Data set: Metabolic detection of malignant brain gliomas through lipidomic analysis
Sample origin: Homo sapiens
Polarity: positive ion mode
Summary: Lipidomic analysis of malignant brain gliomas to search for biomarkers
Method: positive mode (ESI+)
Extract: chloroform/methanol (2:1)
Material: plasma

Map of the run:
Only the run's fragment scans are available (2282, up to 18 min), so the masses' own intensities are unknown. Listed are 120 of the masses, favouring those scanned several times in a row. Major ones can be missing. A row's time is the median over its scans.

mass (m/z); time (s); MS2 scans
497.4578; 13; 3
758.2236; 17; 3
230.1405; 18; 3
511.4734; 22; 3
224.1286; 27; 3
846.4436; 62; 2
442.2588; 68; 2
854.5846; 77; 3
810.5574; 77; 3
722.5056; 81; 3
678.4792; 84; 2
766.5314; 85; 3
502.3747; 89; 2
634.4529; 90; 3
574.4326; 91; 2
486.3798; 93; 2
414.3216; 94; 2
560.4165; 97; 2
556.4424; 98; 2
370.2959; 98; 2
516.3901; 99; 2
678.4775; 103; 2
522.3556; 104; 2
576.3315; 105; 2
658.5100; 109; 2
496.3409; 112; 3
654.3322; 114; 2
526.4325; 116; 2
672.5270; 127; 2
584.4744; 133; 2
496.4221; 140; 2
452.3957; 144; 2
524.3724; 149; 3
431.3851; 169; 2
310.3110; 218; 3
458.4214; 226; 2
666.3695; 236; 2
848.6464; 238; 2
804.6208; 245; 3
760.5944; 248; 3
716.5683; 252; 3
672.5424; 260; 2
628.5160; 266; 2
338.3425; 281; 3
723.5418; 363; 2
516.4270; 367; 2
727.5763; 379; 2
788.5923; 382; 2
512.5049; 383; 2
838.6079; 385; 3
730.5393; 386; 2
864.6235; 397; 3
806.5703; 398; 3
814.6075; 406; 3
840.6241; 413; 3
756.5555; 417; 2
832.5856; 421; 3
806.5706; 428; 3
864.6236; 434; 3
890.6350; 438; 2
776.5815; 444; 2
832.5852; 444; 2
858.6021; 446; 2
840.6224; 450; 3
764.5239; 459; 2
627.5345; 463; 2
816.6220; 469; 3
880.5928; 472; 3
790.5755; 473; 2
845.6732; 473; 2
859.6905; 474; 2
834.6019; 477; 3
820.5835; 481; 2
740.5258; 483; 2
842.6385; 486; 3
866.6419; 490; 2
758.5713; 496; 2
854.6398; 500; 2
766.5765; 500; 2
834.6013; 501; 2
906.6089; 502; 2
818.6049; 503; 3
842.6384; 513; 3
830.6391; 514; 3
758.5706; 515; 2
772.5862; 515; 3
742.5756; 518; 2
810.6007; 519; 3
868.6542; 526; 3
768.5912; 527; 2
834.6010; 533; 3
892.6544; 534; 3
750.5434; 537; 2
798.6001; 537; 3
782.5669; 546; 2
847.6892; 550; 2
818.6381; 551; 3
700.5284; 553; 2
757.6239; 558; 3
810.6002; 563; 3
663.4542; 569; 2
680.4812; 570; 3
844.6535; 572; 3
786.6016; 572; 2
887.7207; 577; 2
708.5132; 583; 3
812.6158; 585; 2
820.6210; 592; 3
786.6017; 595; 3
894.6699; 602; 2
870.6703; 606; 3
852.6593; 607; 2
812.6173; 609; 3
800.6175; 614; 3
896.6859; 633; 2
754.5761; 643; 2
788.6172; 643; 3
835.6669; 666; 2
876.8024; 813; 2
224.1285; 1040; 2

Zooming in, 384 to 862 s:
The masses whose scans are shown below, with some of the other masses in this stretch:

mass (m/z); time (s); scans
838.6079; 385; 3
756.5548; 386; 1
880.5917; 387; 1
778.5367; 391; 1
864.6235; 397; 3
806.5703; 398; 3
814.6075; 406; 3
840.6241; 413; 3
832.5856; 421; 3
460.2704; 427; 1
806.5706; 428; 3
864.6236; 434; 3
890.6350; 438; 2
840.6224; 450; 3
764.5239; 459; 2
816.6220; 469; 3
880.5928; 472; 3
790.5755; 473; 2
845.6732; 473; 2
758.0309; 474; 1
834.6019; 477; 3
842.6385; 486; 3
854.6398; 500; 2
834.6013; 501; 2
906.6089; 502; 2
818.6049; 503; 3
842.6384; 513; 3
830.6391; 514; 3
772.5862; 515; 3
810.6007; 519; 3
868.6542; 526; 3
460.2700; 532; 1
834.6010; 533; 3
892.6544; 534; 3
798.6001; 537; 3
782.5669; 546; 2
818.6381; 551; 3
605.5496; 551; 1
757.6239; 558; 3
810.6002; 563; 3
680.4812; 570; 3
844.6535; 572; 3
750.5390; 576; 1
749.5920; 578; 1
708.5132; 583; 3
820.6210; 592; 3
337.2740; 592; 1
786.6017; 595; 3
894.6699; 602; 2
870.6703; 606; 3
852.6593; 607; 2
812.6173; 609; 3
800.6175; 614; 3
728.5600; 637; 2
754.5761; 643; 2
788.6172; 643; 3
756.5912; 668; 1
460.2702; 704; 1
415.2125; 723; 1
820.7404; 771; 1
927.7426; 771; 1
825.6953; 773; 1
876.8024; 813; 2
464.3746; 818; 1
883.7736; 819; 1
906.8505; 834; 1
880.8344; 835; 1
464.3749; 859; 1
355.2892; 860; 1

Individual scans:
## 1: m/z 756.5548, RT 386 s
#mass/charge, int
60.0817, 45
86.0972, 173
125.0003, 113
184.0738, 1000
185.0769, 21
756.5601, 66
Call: Fragment formulas: 184.0738 C5H15NO4P+, 125.0003 C2H6O4P+, 86.0972 C5H12N+, 60.0817 C3H10N+. Fragments are those of a phosphatidylcholine. Mass fits PC 34:3, C42H78NO8P, as [M+H]+. Sum composition; the individual chains are not resolved.

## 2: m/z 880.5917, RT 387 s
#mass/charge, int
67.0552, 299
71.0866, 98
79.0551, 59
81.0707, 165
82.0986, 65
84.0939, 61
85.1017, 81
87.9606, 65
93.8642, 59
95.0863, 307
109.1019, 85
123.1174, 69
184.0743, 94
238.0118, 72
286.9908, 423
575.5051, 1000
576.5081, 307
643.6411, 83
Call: By mass alone: 109.1019 C8H13+, 95.0863 C7H11+, 81.0707 C6H9+, 71.0866 C5H11+, 67.0552 C5H7+. No confident formula. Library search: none.

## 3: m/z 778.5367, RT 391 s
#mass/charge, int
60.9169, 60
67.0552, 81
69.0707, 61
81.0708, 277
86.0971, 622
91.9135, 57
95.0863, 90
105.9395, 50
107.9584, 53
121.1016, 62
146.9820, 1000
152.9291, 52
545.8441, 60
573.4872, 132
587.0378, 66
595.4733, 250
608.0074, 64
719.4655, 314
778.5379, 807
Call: Elutes with scan 1, and the two masses fit one molecule, C42H78NO8P, as [M+H]+ there and [M+Na]+ here. That would make the ion C42H78NNaO8P+.

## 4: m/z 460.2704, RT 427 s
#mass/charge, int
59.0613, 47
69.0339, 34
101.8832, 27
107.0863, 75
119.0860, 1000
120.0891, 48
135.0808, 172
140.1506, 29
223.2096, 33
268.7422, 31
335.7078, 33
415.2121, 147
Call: By mass alone: 119.0860 C9H11+, 107.0863 C8H11+. No confident formula. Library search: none.

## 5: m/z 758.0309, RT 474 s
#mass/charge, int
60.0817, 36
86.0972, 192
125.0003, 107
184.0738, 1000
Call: By mass alone: 86.0972 C5H12N+. Tentative formulas, best first: C25H21NNaO25+, score 0.08. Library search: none.

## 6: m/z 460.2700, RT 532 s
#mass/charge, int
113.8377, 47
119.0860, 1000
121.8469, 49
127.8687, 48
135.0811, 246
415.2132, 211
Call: Neutral losses: C2H7N to 415.2132. Tentative formulas, best first: C26H38NO6+, score 0.65. If C26H38NO6+: peaks explained: 135.0811 C9H11O+, 119.0860 C9H11+. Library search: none.

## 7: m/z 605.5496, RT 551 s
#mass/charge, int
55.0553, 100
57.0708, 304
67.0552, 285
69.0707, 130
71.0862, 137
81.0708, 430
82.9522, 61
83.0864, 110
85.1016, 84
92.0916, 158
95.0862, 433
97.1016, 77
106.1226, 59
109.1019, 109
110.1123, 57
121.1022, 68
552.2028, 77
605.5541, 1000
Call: Assigned product ions: 95.0862 C7H11+, 81.0708 C6H9+, 67.0552 C5H7+, 57.0708 C4H9+. Likely formula C39H74O5 ([M+H-H2O]+, ion C39H73O4+). (p = 0.87) Likely class: Glycerolipids.

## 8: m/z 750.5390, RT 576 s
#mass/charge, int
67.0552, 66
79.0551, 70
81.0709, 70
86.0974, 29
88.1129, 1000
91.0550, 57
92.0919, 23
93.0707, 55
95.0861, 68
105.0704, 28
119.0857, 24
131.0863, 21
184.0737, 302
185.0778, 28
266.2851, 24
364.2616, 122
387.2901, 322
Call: By mass alone: 95.0861 C7H11+, 88.1129 C5H14N+, 81.0709 C6H9+, 79.0551 C6H7+, 67.0552 C5H7+. No confident formula. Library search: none.

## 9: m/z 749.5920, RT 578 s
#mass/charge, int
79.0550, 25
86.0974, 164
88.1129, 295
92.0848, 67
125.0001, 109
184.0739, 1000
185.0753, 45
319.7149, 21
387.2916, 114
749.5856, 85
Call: By mass alone: 88.1129 C5H14N+, 86.0974 C5H12N+. No confident formula. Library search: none.

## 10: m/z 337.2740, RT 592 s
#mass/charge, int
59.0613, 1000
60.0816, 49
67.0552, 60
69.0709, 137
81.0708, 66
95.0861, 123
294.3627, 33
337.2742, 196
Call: By mass alone: 95.0861 C7H11+, 81.0708 C6H9+, 69.0709 C5H9+, 67.0552 C5H7+, 59.0613 C2H7N2+. No confident formula. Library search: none.

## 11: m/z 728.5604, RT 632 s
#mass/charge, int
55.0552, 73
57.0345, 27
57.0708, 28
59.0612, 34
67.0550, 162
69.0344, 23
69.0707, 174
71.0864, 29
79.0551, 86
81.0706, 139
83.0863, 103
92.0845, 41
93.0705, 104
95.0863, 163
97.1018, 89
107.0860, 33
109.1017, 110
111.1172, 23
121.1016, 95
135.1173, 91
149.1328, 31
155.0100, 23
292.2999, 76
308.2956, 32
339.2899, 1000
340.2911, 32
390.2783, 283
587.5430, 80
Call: Fragment formulas: 390.2783 C20H41NO4P+, 339.2899 C21H39O3+, 95.0863 C7H11+, 69.0707 C5H9+. Likely formula C41H78NO7P ([M+H]+, ion C41H79NO7P+). (p = 0.99) Likely class: Glycerophospholipids.

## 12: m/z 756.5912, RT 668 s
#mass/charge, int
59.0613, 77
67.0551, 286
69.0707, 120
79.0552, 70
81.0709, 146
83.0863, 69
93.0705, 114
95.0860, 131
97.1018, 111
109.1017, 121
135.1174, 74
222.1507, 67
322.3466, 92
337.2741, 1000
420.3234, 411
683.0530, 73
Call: Assigned ions: 81.0709 C6H9+, 67.0551 C5H7+. Ion formula C43H83NO7P+; adduct and structure open.

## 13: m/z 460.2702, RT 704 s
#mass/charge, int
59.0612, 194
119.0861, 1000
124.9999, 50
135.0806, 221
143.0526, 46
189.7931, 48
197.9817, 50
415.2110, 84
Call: By mass alone: 119.0861 C9H11+, 59.0612 C2H7N2+. No confident formula. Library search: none.

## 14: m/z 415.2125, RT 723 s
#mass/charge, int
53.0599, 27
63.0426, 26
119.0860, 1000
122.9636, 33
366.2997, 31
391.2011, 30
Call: Best ion formula, uncertain: C24H31O6+. (p = 0.86)

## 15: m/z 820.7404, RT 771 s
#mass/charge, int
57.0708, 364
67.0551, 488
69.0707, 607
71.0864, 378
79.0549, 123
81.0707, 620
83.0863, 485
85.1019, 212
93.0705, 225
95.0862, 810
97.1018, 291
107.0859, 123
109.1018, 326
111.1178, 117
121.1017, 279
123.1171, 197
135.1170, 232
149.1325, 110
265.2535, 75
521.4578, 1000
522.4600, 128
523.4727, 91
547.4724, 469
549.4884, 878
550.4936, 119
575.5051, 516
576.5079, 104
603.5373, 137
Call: Peaks explained: 521.4578 C33H61O4+, 95.0862 C7H11+, 81.0707 C6H9+. triacylglycerol; TG 48:2; C51H94O6; [M+NH4]+. Sum composition; the individual chains are not resolved.

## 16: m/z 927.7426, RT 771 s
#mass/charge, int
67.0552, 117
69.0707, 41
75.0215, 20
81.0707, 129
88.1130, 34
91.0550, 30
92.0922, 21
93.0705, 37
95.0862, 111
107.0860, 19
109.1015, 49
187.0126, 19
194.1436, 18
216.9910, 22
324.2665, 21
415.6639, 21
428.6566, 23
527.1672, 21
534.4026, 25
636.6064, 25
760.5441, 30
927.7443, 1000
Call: Best ion formula, uncertain: C59H100NaO6+.

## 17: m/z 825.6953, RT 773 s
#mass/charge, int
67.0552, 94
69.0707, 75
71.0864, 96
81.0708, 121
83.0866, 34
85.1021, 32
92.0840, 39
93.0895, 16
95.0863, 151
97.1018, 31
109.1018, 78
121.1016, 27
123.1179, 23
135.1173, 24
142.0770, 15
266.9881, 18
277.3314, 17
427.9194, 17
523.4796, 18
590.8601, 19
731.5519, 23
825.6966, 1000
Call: Elutes with scan 15, and the two masses fit one molecule, C51H94O6, as [M+NH4]+ there and [M+Na]+ here. The ion is then C51H94NaO6+.

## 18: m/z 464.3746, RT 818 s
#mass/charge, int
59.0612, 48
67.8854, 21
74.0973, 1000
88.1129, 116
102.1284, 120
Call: Fragment formulas: 102.1284 C6H16N+, 74.0973 C4H12N+. Best ion formula, uncertain: C28H50NO4+. (p = 0.85)

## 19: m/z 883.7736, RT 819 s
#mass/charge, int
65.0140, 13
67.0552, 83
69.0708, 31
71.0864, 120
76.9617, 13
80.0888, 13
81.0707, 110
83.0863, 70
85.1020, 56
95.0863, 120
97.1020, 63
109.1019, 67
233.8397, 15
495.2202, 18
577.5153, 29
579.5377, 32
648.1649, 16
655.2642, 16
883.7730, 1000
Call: Peaks explained: 95.0863 C7H11+, 81.0707 C6H9+, 71.0864 C5H11+, 67.0552 C5H7+. Likely formula C55H104O6 ([M+Na]+, ion C55H104NaO6+). (p = 0.94) Likely class: Glycerolipids.

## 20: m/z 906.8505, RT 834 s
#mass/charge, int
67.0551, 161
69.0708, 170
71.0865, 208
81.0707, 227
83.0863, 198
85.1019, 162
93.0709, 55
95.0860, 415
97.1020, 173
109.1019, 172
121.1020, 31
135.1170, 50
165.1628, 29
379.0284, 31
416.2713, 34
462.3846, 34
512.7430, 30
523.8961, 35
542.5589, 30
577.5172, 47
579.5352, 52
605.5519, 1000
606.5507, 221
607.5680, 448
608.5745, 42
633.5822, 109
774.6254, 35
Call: Fragment formulas: 607.5680 C39H75O4+, 606.5507 C38H72NO4+, 605.5519 C39H73O4+, 95.0860 C7H11+, 81.0707 C6H9+, 71.0865 C5H11+. Ion formula C57H112NO6+; adduct and structure open. (p = 1.00) Likely class: Glycerolipids.

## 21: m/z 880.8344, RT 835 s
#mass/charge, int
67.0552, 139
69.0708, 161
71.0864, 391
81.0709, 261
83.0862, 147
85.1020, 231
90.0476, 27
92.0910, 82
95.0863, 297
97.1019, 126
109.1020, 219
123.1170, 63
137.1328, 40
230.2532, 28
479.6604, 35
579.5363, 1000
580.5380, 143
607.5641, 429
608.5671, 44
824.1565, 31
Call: Likely formula C55H106O6 ([M+NH4]+, ion C55H110NO6+). (p = 0.99) Likely class: Glycerolipids.

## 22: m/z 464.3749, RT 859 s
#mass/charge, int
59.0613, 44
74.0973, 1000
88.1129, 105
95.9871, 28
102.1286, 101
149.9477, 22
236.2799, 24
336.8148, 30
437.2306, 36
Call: Assigned ions: 102.1286 C6H16N+, 88.1129 C5H14N+, 74.0973 C4H12N+. Best ion formula, uncertain: C28H50NO4+. (p = 0.85)

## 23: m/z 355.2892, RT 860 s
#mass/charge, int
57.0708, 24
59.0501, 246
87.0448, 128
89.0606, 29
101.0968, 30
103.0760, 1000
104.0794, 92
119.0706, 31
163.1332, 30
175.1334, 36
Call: Likely formula C17H36O6 ([M+NH4]+, ion C17H40NO6+). The selected precursor is its M+1 isotope peak. (p = 0.79)

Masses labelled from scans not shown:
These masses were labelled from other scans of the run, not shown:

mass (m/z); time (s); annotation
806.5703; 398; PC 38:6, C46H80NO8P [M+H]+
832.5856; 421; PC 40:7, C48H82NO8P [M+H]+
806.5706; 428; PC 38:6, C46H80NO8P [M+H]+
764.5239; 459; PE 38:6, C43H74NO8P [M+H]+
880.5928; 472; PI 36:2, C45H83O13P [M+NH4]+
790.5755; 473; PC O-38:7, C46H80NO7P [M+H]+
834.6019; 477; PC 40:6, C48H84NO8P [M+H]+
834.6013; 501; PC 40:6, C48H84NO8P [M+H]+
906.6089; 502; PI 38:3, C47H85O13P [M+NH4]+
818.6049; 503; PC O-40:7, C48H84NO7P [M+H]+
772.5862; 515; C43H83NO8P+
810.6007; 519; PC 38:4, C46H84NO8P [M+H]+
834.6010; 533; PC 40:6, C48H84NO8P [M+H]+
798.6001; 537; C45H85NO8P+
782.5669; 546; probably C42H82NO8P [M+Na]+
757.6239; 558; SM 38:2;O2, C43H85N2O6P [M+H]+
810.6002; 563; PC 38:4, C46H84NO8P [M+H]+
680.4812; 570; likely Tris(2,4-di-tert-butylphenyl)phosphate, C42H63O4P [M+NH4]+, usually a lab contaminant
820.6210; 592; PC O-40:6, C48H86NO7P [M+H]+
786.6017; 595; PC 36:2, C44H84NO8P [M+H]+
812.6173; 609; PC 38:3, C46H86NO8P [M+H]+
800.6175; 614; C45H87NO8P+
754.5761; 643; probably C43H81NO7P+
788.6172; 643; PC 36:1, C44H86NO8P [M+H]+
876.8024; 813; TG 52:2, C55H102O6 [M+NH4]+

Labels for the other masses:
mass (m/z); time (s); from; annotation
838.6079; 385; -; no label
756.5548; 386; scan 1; PC 34:3, C42H78NO8P [M+H]+
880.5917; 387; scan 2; no label
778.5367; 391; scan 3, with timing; probably [M+Na]+ of the molecule that gives 756.5548 (PC 34:3)
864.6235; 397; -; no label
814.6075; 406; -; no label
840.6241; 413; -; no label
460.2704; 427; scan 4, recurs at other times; no label (perhaps background, or a peak's tail)
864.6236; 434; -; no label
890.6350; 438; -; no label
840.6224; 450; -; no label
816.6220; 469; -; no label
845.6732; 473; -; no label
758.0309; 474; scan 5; no label
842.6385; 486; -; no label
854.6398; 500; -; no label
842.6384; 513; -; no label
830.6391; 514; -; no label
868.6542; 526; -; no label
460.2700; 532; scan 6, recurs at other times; no label (perhaps background, or a peak's tail)
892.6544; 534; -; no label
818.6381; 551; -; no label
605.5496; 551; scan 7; probably C39H74O5 [M+H-H2O]+
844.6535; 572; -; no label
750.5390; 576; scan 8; no label
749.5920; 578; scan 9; no label
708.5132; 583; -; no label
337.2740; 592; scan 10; no label
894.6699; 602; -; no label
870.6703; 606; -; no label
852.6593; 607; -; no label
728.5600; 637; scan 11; probably C41H78NO7P [M+H]+
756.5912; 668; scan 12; probably C43H83NO7P+
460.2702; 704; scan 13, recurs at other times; no label (perhaps background, or a peak's tail)
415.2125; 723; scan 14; tentatively C24H31O6+
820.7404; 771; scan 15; TG 48:2, C51H94O6 [M+NH4]+
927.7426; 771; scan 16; tentatively C59H100NaO6+
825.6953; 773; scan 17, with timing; probably [M+Na]+ of the molecule that gives 820.7404 (TG 48:2)
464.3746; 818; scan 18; tentatively C28H50NO4+
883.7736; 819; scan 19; probably C55H104O6 [M+Na]+
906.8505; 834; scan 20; C57H112NO6+
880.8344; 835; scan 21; probably C55H106O6 [M+NH4]+
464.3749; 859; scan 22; tentatively C28H50NO4+
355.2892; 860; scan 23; perhaps an isotope peak of C17H40NO6+

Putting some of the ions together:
- At 386 s, 2 masses probably come from one molecule, PC 34:3 (C42H78NO8P): 756.5548 [M+H]+ and 778.5367 [M+Na]+.
- At 771 s, 2 masses probably come from one molecule, TG 48:2 (C51H94O6): 820.7404 [M+NH4]+ and 825.6953 [M+Na]+.